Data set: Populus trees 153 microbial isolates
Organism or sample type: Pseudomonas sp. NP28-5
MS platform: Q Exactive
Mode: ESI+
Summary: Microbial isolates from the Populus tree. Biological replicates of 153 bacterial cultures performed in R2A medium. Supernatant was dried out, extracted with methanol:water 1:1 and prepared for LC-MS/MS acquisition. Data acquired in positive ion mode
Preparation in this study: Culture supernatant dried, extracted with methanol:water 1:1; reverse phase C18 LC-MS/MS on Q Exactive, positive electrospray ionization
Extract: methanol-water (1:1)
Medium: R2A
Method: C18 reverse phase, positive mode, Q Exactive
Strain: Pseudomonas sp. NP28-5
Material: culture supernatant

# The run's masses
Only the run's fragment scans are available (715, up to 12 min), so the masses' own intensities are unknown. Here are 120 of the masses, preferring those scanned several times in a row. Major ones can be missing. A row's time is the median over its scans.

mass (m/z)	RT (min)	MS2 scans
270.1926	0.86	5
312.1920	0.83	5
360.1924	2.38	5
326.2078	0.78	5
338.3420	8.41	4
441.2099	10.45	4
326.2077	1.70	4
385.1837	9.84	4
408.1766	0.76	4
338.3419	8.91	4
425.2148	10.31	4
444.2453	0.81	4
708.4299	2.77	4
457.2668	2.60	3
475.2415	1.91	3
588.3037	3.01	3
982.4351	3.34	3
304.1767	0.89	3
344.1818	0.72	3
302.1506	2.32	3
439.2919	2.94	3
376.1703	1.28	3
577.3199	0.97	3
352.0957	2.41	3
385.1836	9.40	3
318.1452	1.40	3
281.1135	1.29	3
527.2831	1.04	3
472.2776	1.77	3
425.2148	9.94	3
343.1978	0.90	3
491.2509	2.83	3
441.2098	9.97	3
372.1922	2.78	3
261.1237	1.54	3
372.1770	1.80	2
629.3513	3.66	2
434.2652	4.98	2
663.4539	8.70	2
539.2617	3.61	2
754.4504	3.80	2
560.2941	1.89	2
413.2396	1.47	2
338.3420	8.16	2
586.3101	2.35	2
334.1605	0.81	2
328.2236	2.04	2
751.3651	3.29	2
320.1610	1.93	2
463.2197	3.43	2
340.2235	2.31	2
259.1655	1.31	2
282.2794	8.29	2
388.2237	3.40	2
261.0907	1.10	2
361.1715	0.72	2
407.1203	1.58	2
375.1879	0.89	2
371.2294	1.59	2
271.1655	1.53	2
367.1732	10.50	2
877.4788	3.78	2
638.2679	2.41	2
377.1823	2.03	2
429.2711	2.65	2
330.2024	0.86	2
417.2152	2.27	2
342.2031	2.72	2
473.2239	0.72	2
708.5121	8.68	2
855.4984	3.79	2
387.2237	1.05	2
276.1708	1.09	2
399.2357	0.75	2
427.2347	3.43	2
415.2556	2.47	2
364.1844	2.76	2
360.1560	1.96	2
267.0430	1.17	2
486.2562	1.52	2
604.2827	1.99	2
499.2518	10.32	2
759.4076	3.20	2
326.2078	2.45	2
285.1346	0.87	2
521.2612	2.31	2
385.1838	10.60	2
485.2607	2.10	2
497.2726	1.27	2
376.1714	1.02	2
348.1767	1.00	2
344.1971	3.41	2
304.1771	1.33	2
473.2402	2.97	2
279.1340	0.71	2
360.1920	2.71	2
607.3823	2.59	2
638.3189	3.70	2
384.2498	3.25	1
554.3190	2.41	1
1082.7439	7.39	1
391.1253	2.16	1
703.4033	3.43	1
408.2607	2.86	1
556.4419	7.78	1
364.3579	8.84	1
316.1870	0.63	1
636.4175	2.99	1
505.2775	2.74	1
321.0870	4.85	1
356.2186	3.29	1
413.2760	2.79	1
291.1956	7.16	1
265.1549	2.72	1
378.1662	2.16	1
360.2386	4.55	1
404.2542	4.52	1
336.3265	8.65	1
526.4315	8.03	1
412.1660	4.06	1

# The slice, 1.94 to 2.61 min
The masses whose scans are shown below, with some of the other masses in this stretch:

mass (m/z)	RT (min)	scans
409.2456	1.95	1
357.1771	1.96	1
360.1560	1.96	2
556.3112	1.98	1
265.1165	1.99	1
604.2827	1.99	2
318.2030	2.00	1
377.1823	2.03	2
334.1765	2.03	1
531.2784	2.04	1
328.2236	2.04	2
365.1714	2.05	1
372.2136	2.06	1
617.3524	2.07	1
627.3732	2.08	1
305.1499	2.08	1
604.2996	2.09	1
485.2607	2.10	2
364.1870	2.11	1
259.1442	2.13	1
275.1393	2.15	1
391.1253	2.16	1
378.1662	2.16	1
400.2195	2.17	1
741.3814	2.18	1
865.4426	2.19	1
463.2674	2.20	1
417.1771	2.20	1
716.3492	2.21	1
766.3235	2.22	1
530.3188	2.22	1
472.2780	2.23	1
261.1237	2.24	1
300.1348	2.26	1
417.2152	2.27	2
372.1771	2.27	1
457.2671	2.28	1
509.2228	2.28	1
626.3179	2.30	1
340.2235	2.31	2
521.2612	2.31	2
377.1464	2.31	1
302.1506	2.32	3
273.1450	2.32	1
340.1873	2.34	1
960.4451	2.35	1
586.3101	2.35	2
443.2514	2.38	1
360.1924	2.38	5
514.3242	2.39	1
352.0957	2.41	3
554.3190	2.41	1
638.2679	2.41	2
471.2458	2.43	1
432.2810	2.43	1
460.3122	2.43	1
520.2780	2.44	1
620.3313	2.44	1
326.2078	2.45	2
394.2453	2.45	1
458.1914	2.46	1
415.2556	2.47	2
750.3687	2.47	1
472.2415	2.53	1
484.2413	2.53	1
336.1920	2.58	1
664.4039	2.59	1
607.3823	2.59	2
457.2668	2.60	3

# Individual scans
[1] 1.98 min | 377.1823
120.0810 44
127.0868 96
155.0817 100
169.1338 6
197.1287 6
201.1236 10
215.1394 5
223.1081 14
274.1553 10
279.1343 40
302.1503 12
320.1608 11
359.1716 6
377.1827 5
Ion C18H25N4O5+, likely [M+H]+ of C18H24N4O5; structure open.
Annotated peaks:
- m/z 120.0810 C8H10N+
- m/z 127.0868 C6H11N2O+
- m/z 155.0817 C7H11N2O2+
- m/z 169.1338 C9H17N2O+
- m/z 197.1287 C10H17N2O2+
- m/z 201.1236 C9H17N2O3+
- m/z 215.1394 C10H19N2O3+
- m/z 223.1081 C11H15N2O3+
- m/z 274.1553 C15H20N3O2+
- m/z 279.1343 C14H19N2O4+
- m/z 302.1503 C16H20N3O3+
- m/z 320.1608 C16H22N3O4+
- m/z 359.1716 C18H23N4O4+
- m/z 377.1827 precursor
Chance of each structure for C18H24N4O5 [M+H]+:
- NCC(=O)N1CCCC1C(=O)NC(Cc1ccccc1)C(=O)NCC(=O)O (in silico) (0.20)
- other (0.80)

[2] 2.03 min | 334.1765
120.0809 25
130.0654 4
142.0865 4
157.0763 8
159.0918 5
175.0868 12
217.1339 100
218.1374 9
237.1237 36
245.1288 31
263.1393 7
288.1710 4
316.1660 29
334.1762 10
Tentatively Pro-Phe-Ala, CC(NC(=O)C(Cc1ccccc1)NC(=O)C1CCCN1)C(=O)O or a related isomer (C17H23N3O4, [M+H]+). Likely class: Polypeptides.
Annotated peaks:
- m/z 120.0809 C8H10N+
- m/z 157.0763 C10H9N2+
- m/z 159.0918 C10H11N2+
- m/z 175.0868 C10H11N2O+
- m/z 217.1339 C13H17N2O+
- m/z 237.1237 C12H17N2O3+
- m/z 245.1288 C14H17N2O2+
- m/z 263.1393 C14H19N2O3+
- m/z 316.1660 C17H22N3O3+
- m/z 334.1762 precursor
Chance of each structure for C17H23N3O4 [M+H]+:
- Pro-Phe-Ala, CC(NC(=O)C(Cc1ccccc1)NC(=O)C1CCCN1)C(=O)O (0.37)
- other (0.63)

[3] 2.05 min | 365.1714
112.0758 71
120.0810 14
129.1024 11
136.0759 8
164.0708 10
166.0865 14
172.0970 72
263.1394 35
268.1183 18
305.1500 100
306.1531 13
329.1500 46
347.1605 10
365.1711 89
Tentative composition C18H25N2O6+. This scan alone may not settle the call.
Annotated peaks:
- m/z 112.0758 C6H10NO+
- m/z 120.0810 C8H10N+
- m/z 136.0759 C8H10NO+
- m/z 164.0708 C9H10NO2+
- m/z 166.0865 C9H12NO2+
- m/z 172.0970 C8H14NO3+
- m/z 263.1394 C14H19N2O3+
- m/z 268.1183 C13H18NO5+
- m/z 305.1500 C16H21N2O4+
- m/z 329.1500 C18H21N2O4+
- m/z 347.1605 C18H23N2O5+
- m/z 365.1711 precursor

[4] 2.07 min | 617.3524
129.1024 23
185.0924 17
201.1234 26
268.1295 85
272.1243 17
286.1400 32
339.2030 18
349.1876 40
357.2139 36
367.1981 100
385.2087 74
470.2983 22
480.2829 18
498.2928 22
Unknown.

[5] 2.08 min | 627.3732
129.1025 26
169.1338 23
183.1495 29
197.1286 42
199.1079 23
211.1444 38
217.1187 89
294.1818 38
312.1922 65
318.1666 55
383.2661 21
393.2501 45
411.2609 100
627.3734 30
Tentatively CCC(C)C(NC(=O)C1CCCN1C(=O)C(N)C(C)C)C(=O)NC(C(=O)N1CCCC1C(=O)NC(C(=O)O)C(C)O)C(C)O or a related isomer (C29H50N6O9, [M+H]+).
Annotated peaks:
- m/z 169.1338 C9H17N2O+
- m/z 183.1495 C10H19N2O+
- m/z 197.1286 C10H17N2O2+
- m/z 199.1079 C9H15N2O3+
- m/z 211.1444 C11H19N2O2+
- m/z 217.1187 C9H17N2O4+
- m/z 294.1818 C15H24N3O3+
- m/z 312.1922 C15H26N3O4+
- m/z 318.1666 C13H24N3O6+
- m/z 383.2661 C19H35N4O4+
- m/z 627.3734 precursor
Chance of each structure for C29H50N6O9 [M+H]+:
- CCC(C)C(NC(=O)C1CCCN1C(=O)C(N)C(C)C)C(=O)NC(C(=O)N1CCCC1C(=O)NC(C(=O)O)C(C)O)C(C)O (0.38)
- CC(C)CC(NC(=O)C1CCCN1C(=O)C(N)C(C)C)C(=O)NC(C(=O)N1CCCC1C(=O)NC(C(=O)O)C(C)O)C(C)O (in silico) (0.04)
- other (0.58)

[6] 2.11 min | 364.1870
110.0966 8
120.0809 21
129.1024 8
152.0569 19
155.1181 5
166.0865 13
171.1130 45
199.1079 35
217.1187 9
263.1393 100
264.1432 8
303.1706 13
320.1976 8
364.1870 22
Likely Thr-Pro-Phe, CC(O)C(N)C(=O)N1CCCC1C(=O)NC(Cc1ccccc1)C(=O)O or a close isomer (C18H25N3O5, [M+H]+). Likely class: Polypeptides.
Annotated peaks:
- m/z 110.0966 C7H12N+
- m/z 120.0809 C8H10N+
- m/z 155.1181 C8H15N2O+
- m/z 166.0865 C9H12NO2+
- m/z 171.1130 C8H15N2O2+
- m/z 199.1079 C9H15N2O3+
- m/z 217.1187 C9H17N2O4+
- m/z 263.1393 C14H19N2O3+
- m/z 303.1706 C17H23N2O3+
- m/z 320.1976 C17H26N3O3+
- m/z 364.1870 precursor

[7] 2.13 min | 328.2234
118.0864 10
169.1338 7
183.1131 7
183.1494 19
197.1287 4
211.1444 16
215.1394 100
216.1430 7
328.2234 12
Ion C16H30N3O4+, likely [M+H]+ of C16H29N3O4; structure open.
Annotated peaks:
- m/z 118.0864 C5H12NO2+
- m/z 169.1338 C9H17N2O+
- m/z 183.1131 C9H15N2O2+
- m/z 183.1494 C10H19N2O+
- m/z 211.1444 C11H19N2O2+
- m/z 215.1394 C10H19N2O3+
- m/z 328.2234 precursor
Chance of each structure for C16H29N3O4 [M+H]+:
- Ile-Pro-Val, CCC(C)C(N)C(=O)N1CCCC1C(=O)NC(C(=O)O)C(C)C (0.28)
- Leu-Pro-Val, CC(C)CC(N)C(=O)N1CCCC1C(=O)NC(C(=O)O)C(C)C (0.14)
- Diprotin B, CC(C)CC(NC(=O)C1CCCN1C(=O)C(N)C(C)C)C(=O)O (0.08)
- CCC(C)C(NC(=O)C1CCCN1C(=O)C(N)C(C)C)C(=O)O (0.06)
- other (0.44)

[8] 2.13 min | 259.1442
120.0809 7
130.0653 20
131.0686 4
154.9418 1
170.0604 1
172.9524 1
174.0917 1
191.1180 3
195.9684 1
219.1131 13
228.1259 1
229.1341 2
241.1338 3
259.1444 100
Ion C15H19N2O2+, likely [M+H]+ of C15H18N2O2; structure open.
Annotated peaks:
- m/z 120.0809 C8H10N+
- m/z 130.0653 C9H8N+
- m/z 170.0604 C11H8NO+
- m/z 191.1180 C11H15N2O+
- m/z 219.1131 C12H15N2O2+
- m/z 229.1341 C14H17N2O+
- m/z 241.1338 C15H17N2O+
- m/z 259.1444 precursor

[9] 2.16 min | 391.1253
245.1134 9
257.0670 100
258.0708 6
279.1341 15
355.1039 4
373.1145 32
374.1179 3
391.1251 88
Ion C17H19N4O7+, likely [M+H]+ of C17H18N4O7; structure open. Likely class: Pteridines and derivatives.
Annotated peaks:
- m/z 257.0670 C12H9N4O3+
- m/z 279.1341 C14H19N2O4+
- m/z 355.1039 C17H15N4O5+
- m/z 373.1145 C17H17N4O6+
- m/z 391.1251 precursor

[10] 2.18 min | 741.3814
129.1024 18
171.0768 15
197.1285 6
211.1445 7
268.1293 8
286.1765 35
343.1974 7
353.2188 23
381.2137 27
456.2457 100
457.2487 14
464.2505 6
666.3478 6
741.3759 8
Small ions: 171.0768 C7H11N2O3+.

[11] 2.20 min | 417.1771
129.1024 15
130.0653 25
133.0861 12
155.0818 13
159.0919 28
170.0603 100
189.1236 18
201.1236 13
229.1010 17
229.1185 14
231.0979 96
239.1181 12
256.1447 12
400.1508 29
Ion formula C20H25N4O6+; adduct and structure open.
Annotated peaks:
- m/z 130.0653 C9H8N+
- m/z 133.0861 C6H13O3+
- m/z 155.0818 C7H11N2O2+
- m/z 159.0919 C10H11N2+
- m/z 170.0603 C11H8NO+
- m/z 189.1236 C8H17N2O3+
- m/z 201.1236 C9H17N2O3+
- m/z 229.1010 C18H13+
- m/z 229.1185 C10H17N2O4+
- m/z 231.0979 C9H15N2O5+
- m/z 239.1181 C15H15N2O+
- m/z 256.1447 C15H18N3O+
- m/z 400.1508 C20H22N3O6+

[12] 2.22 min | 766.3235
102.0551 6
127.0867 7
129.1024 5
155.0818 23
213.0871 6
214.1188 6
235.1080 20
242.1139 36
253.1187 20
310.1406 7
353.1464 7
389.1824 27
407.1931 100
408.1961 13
Small ions: 155.0818 C7H11N2O2+, 127.0867 C6H11N2O+, 102.0551 C4H8NO2+.

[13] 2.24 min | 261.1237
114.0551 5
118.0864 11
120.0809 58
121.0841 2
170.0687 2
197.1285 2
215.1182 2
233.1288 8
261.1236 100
Formula C14H16N2O3, ion [M+H]+. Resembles cyclo(Phe-4-Hyp) (C1C(O)CN2C(=O)C(Cc3ccccc3)NC(=O)C12) but not peak for peak; possibly an isomer.
Annotated peaks:
- m/z 114.0551 C5H8NO2+
- m/z 120.0809 C8H10N+
- m/z 215.1182 C13H15N2O+
- m/z 233.1288 C13H17N2O2+
- m/z 261.1236 precursor

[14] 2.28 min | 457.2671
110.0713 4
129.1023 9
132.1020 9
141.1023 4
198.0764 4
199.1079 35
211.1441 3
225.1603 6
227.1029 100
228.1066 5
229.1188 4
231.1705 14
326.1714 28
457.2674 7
Ion C21H37N4O7+, likely [M+H]+ of C21H36N4O7; structure open.
Annotated peaks:
- m/z 132.1020 C6H14NO2+
- m/z 141.1023 C7H13N2O+
- m/z 199.1079 C9H15N2O3+
- m/z 225.1603 C12H21N2O2+
- m/z 227.1029 C10H15N2O4+
- m/z 231.1705 C11H23N2O3+
- m/z 326.1714 C15H24N3O5+
- m/z 457.2674 precursor

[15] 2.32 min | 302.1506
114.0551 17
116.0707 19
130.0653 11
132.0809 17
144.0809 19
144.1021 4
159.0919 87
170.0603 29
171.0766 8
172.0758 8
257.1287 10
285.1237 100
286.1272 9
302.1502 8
[M+H]+ of C16H19N3O3. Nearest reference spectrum trp-pro, NC(Cc1c[nH]c2ccccc12)C(=O)N1CCCC1C(=O)O; the fit is partial, so an isomer is as likely.
Annotated peaks:
- m/z 132.0809 C9H10N+
- m/z 144.0809 C10H10N+
- m/z 159.0919 C10H11N2+
- m/z 170.0603 C11H8NO+
- m/z 257.1287 C15H17N2O2+
- m/z 285.1237 C16H17N2O3+
- m/z 302.1502 precursor

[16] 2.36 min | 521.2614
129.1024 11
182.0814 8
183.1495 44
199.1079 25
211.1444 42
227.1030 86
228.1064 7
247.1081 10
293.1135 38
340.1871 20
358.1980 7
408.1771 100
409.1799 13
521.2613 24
Ion C25H37N4O8+, likely [M+H]+ of C25H36N4O8; structure open.
Annotated peaks:
- m/z 182.0814 C9H12NO3+
- m/z 183.1495 C10H19N2O+
- m/z 199.1079 C9H15N2O3+
- m/z 211.1444 C11H19N2O2+
- m/z 227.1030 C10H15N2O4+
- m/z 247.1081 C13H15N2O3+
- m/z 293.1135 C14H17N2O5+
- m/z 340.1871 C16H26N3O5+
- m/z 358.1980 C16H28N3O6+
- m/z 408.1771 C19H26N3O7+
- m/z 521.2613 precursor

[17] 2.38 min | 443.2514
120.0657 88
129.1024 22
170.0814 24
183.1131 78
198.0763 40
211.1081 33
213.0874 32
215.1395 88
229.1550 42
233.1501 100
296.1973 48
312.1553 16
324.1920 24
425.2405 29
Ion C20H35N4O7+, likely [M+H]+ of C20H34N4O7; structure open.
Annotated peaks:
- m/z 120.0657 C4H10NO3+
- m/z 170.0814 C8H12NO3+
- m/z 183.1131 C9H15N2O2+
- m/z 198.0763 C9H12NO4+
- m/z 211.1081 C10H15N2O3+
- m/z 213.0874 C9H13N2O4+
- m/z 215.1395 C10H19N2O3+
- m/z 229.1550 C11H21N2O3+
- m/z 233.1501 C10H21N2O4+
- m/z 296.1973 C15H26N3O3+
- m/z 312.1553 C14H22N3O5+
- m/z 324.1920 C16H26N3O4+
- m/z 425.2405 C20H33N4O6+

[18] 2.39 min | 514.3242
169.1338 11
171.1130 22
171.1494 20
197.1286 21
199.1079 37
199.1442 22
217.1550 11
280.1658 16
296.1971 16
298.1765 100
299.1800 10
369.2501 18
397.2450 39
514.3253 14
Ion C24H44N5O7+, likely [M+H]+ of C24H43N5O7; structure open.
Annotated peaks:
- m/z 169.1338 C9H17N2O+
- m/z 171.1130 C8H15N2O2+
- m/z 171.1494 C9H19N2O+
- m/z 197.1286 C10H17N2O2+
- m/z 199.1079 C9H15N2O3+
- m/z 199.1442 C10H19N2O2+
- m/z 217.1550 C10H21N2O3+
- m/z 280.1658 C14H22N3O3+
- m/z 296.1971 C15H26N3O3+
- m/z 298.1765 C14H24N3O4+
- m/z 369.2501 C18H33N4O4+
- m/z 397.2450 C19H33N4O5+
- m/z 514.3253 precursor
Chance of each structure for C24H43N5O7 [M+H]+:
- CC(C)C(NC(=O)C(NC(=O)C(NC(=O)C1CCCN1C(=O)C(N)C(C)O)C(C)C)C(C)C)C(=O)O (in silico) (0.11)
- other (0.89)

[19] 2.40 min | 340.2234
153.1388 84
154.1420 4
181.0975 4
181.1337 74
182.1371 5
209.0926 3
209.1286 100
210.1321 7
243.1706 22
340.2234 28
Ion C17H30N3O4+, likely [M+H]+ of C17H29N3O4; structure open.
Annotated peaks:
- m/z 153.1388 C9H17N2+
- m/z 181.1337 C10H17N2O+
- m/z 209.1286 C11H17N2O2+
- m/z 243.1706 C12H23N2O3+
- m/z 340.2234 precursor

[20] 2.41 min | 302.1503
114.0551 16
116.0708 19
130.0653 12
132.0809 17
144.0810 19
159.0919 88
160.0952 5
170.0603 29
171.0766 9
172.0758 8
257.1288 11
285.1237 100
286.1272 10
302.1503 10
C16H19N3O3, [M+H]+: trp-pro or an isomer (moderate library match). NC(Cc1c[nH]c2ccccc12)C(=O)N1CCCC1C(=O)O.
Annotated peaks:
- m/z 132.0809 C9H10N+
- m/z 144.0810 C10H10N+
- m/z 159.0919 C10H11N2+
- m/z 170.0603 C11H8NO+
- m/z 257.1288 C15H17N2O2+
- m/z 285.1237 C16H17N2O3+
- m/z 302.1503 precursor

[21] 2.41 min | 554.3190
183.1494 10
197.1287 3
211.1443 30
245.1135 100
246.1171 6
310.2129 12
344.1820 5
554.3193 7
Ion C26H44N5O8+, likely [M+H]+ of C26H43N5O8; structure open.
Annotated peaks:
- m/z 183.1494 C10H19N2O+
- m/z 211.1443 C11H19N2O2+
- m/z 245.1135 C10H17N2O5+
- m/z 310.2129 C16H28N3O3+
- m/z 344.1820 C15H26N3O6+
- m/z 554.3193 precursor
Chance of each structure for C26H43N5O8 [M+H]+:
- CC(C)CC(N)C(=O)N1CCCC1C(=O)NC(C(=O)N1CCCC1C(=O)NC(CCC(=O)O)C(=O)O)C(C)C (in silico) (0.09)
- CCC(C)C(N)C(=O)N1CCCC1C(=O)NC(C(=O)N1CCCC1C(=O)NC(CCC(=O)O)C(=O)O)C(C)C (in silico) (0.03)
- other (0.88)

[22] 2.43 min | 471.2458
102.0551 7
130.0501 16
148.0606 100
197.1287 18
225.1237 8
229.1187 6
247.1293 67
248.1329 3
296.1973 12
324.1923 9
Ion C21H35N4O8+, likely [M+H]+ of C21H34N4O8; structure open.
Annotated peaks:
- m/z 102.0551 C4H8NO2+
- m/z 130.0501 C5H8NO3+
- m/z 148.0606 C5H10NO4+
- m/z 197.1287 C10H17N2O2+
- m/z 225.1237 C11H17N2O3+
- m/z 229.1187 C10H17N2O4+
- m/z 247.1293 C10H19N2O5+
- m/z 296.1973 C15H26N3O3+
- m/z 324.1923 C16H26N3O4+

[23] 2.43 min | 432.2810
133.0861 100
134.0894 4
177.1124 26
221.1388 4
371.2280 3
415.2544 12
Nonaethylene glycol, OCCOCCOCCOCCOCCOCCOCCOCCOCCO; C18H38O10, [M+NH4]+. No standard was run. Likely class: Organooxygen compounds.
Annotated peaks:
- m/z 133.0861 C6H13O3+ (*CCOCCOCCO)
- m/z 177.1124 C8H17O4+ (*CCOCCOCCOCCO)
- m/z 415.2544 C18H39O10+
Chance of each structure for C18H38O10 [M+NH4]+:
- Nonaethylene glycol, OCCOCCOCCOCCOCCOCCOCCOCCOCCO (0.92)
- other (0.08)

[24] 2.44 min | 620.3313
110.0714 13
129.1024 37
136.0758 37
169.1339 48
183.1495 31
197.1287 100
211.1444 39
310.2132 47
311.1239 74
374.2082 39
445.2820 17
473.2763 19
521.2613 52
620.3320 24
Ion C30H46N5O9+, likely [M+H]+ of C30H45N5O9; structure open.
Annotated peaks:
- m/z 110.0714 C5H8N3+
- m/z 136.0758 C8H10NO+
- m/z 169.1339 C9H17N2O+
- m/z 183.1495 C10H19N2O+
- m/z 197.1287 C10H17N2O2+
- m/z 211.1444 C11H19N2O2+
- m/z 310.2132 C16H28N3O3+
- m/z 311.1239 C14H19N2O6+
- m/z 374.2082 C20H28N3O4+
- m/z 445.2820 C24H37N4O4+
- m/z 521.2613 C25H37N4O8+
- m/z 620.3320 precursor
Chance of each structure for C30H45N5O9 [M+H]+:
- CC(C)CC(NC(=O)C1CCCN1C(=O)C(N)C(C)C)C(=O)NC(Cc1ccc(O)cc1)C(=O)NC(CCC(=O)O)C(=O)O (in silico) (0.09)
- CCC(C)C(NC(=O)C1CCCN1C(=O)C(N)C(C)C)C(=O)NC(Cc1ccc(O)cc1)C(=O)NC(CCC(=O)O)C(=O)O (in silico) (0.06)
- other (0.85)

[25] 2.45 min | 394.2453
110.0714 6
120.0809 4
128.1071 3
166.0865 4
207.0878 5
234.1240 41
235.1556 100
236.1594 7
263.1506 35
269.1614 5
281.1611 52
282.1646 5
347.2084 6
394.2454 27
Level 4: C19H31N5O4 | [M+H]+.
Annotated peaks:
- m/z 110.0714 C5H8N3+
- m/z 207.0878 C9H11N4O2+
- m/z 234.1240 C12H16N3O2+
- m/z 235.1556 C12H19N4O+
- m/z 263.1506 C13H19N4O2+
- m/z 269.1614 C12H21N4O3+
- m/z 281.1611 C13H21N4O3+
- m/z 347.2084 C18H27N4O3+
- m/z 394.2454 precursor

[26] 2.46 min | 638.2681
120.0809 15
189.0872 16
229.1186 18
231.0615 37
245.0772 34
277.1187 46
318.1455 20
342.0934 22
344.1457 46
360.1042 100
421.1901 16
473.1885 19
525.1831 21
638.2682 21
Ion C28H40N5O12+, likely [M+H]+ of C28H39N5O12; structure open.
Annotated peaks:
- m/z 120.0809 C8H10N+
- m/z 189.0872 C7H13N2O4+
- m/z 229.1186 C10H17N2O4+
- m/z 231.0615 C8H11N2O6+
- m/z 245.0772 C9H13N2O6+
- m/z 277.1187 C14H17N2O4+
- m/z 318.1455 C16H20N3O4+
- m/z 342.0934 C13H16N3O8+
- m/z 344.1457 C14H22N3O7+
- m/z 360.1042 C13H18N3O9+
- m/z 473.1885 C19H29N4O10+
- m/z 525.1831 C22H29N4O11+
- m/z 638.2682 precursor

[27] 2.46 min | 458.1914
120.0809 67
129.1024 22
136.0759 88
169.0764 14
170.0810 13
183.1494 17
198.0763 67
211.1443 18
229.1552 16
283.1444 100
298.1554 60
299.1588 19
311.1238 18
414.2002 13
Ion C23H28N3O7+, likely [M+H]+ of C23H27N3O7; structure open.
Annotated peaks:
- m/z 120.0809 C8H10N+
- m/z 136.0759 C8H10NO+
- m/z 169.0764 C11H9N2+
- m/z 170.0810 C8H12NO3+
- m/z 183.1494 C10H19N2O+
- m/z 198.0763 C9H12NO4+
- m/z 211.1443 C11H19N2O2+
- m/z 229.1552 C11H21N2O3+
- m/z 283.1444 C17H19N2O2+
- m/z 298.1554 C17H20N3O2+
- m/z 311.1238 C14H19N2O6+
Chance of each structure for C23H27N3O7 [M+H]+:
- Phe-Tyr-Glu, NC(Cc1ccccc1)C(=O)NC(Cc1ccc(O)cc1)C(=O)NC(CCC(=O)O)C(=O)O (0.44)
- Tyr-Phe-Glu, NC(Cc1ccc(O)cc1)C(=O)NC(Cc1ccccc1)C(=O)NC(CCC(=O)O)C(=O)O (0.05)
- other (0.51)

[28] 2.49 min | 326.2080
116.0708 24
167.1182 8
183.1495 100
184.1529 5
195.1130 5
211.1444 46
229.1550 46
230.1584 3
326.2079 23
Ion C16H28N3O4+, likely [M+H]+ of C16H27N3O4; structure open.
Annotated peaks:
- m/z 116.0708 C5H10NO2+
- m/z 167.1182 C9H15N2O+
- m/z 183.1495 C10H19N2O+
- m/z 195.1130 C10H15N2O2+
- m/z 211.1444 C11H19N2O2+
- m/z 229.1550 C11H21N2O3+
- m/z 326.2079 precursor
Chance of each structure for C16H27N3O4 [M+H]+:
- Pro-Ile-Pro, CCC(C)C(NC(=O)C1CCCN1)C(=O)N1CCCC1C(=O)O (0.47)
- Pro-Leu-Pro, CC(C)CC(NC(=O)C1CCCN1)C(=O)N1CCCC1C(=O)O (0.14)
- other (0.39)

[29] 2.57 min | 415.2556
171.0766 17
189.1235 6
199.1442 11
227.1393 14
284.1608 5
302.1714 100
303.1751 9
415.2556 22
Elutes with scan 23, and the two masses fit one molecule, C18H38O10, as [M+NH4]+ there and [M+H]+ here. Without that clue: Ion C19H35N4O6+, likely [M+H]+ of C19H34N4O6; structure open.
Annotated peaks:
- m/z 171.0766 C7H11N2O3+
- m/z 189.1235 C8H17N2O3+
- m/z 199.1442 C10H19N2O2+
- m/z 227.1393 C11H19N2O3+
- m/z 284.1608 C13H22N3O4+
- m/z 302.1714 C13H24N3O5+
- m/z 415.2556 precursor

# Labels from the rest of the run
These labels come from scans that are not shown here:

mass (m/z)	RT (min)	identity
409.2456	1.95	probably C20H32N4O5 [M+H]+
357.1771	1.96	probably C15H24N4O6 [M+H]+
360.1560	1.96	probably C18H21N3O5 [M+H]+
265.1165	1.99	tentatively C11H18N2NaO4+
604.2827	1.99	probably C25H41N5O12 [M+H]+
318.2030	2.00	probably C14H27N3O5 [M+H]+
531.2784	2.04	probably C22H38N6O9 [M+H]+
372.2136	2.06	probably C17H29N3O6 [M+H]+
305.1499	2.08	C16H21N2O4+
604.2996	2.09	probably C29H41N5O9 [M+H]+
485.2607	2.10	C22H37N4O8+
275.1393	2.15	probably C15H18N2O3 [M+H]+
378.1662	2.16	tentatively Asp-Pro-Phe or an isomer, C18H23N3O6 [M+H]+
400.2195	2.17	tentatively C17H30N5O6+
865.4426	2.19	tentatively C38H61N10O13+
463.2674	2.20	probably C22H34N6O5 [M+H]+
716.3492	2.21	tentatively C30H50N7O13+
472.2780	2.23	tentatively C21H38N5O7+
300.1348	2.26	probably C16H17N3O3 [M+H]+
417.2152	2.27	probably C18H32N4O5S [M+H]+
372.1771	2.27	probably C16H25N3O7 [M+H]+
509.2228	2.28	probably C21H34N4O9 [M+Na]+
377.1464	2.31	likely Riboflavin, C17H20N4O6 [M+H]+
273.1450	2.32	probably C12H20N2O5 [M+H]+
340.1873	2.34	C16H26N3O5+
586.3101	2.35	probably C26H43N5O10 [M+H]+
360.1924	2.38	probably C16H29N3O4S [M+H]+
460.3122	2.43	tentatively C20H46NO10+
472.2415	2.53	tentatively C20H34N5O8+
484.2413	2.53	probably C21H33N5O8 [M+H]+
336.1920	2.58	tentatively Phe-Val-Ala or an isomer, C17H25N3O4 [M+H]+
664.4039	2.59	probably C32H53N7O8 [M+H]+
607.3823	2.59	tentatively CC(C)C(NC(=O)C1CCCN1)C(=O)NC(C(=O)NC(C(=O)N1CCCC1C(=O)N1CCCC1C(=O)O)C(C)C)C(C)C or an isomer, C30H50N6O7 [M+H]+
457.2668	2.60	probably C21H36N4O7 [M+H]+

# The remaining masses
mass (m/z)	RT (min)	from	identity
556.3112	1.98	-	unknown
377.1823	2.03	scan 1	probably C18H24N4O5 [M+H]+
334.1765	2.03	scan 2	tentatively Pro-Phe-Ala or an isomer, C17H23N3O4 [M+H]+
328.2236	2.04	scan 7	probably C16H29N3O4 [M+H]+
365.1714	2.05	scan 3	tentatively C18H25N2O6+
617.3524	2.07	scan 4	unknown
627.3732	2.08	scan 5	tentatively CCC(C)C(NC(=O)C1CCCN1C(=O)C(N)C(C)C)C(=O)NC(C(=O)N1CCCC1C(=O)NC(C(=O)O)C(C)O)C(C)O or an isomer, C29H50N6O9 [M+H]+
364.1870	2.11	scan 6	likely Thr-Pro-Phe or an isomer, C18H25N3O5 [M+H]+
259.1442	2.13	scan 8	probably C15H18N2O2 [M+H]+
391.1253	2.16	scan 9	probably C17H18N4O7 [M+H]+
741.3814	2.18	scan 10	unknown
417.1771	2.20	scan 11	C20H25N4O6+
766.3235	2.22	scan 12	unknown
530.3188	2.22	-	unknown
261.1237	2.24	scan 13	tentatively cyclo(Phe-4-Hyp) or an isomer, C14H16N2O3 [M+H]+
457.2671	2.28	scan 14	probably C21H36N4O7 [M+H]+
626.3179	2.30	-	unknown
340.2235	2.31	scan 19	probably C17H29N3O4 [M+H]+
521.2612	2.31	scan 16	probably C25H36N4O8 [M+H]+
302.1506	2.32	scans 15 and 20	tentatively trp-pro or an isomer, C16H19N3O3 [M+H]+
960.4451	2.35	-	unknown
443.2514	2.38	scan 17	probably C20H34N4O7 [M+H]+
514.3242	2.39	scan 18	probably C24H43N5O7 [M+H]+
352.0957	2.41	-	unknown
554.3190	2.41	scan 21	probably C26H43N5O8 [M+H]+
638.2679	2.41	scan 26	probably C28H39N5O12 [M+H]+
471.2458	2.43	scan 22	probably C21H34N4O8 [M+H]+
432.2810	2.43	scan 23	Nonaethylene glycol, C18H38O10 [M+NH4]+, usually a lab contaminant
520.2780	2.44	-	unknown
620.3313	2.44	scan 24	probably C30H45N5O9 [M+H]+
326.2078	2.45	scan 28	probably C16H27N3O4 [M+H]+
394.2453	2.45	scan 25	probably C19H31N5O4 [M+H]+
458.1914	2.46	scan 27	probably C23H27N3O7 [M+H]+
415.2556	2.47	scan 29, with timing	probably C19H34N4O6 [M+H]+, though it may just be [M+H]+ of the molecule that gives 432.2810 (Nonaethylene glycol), usually a lab contaminant
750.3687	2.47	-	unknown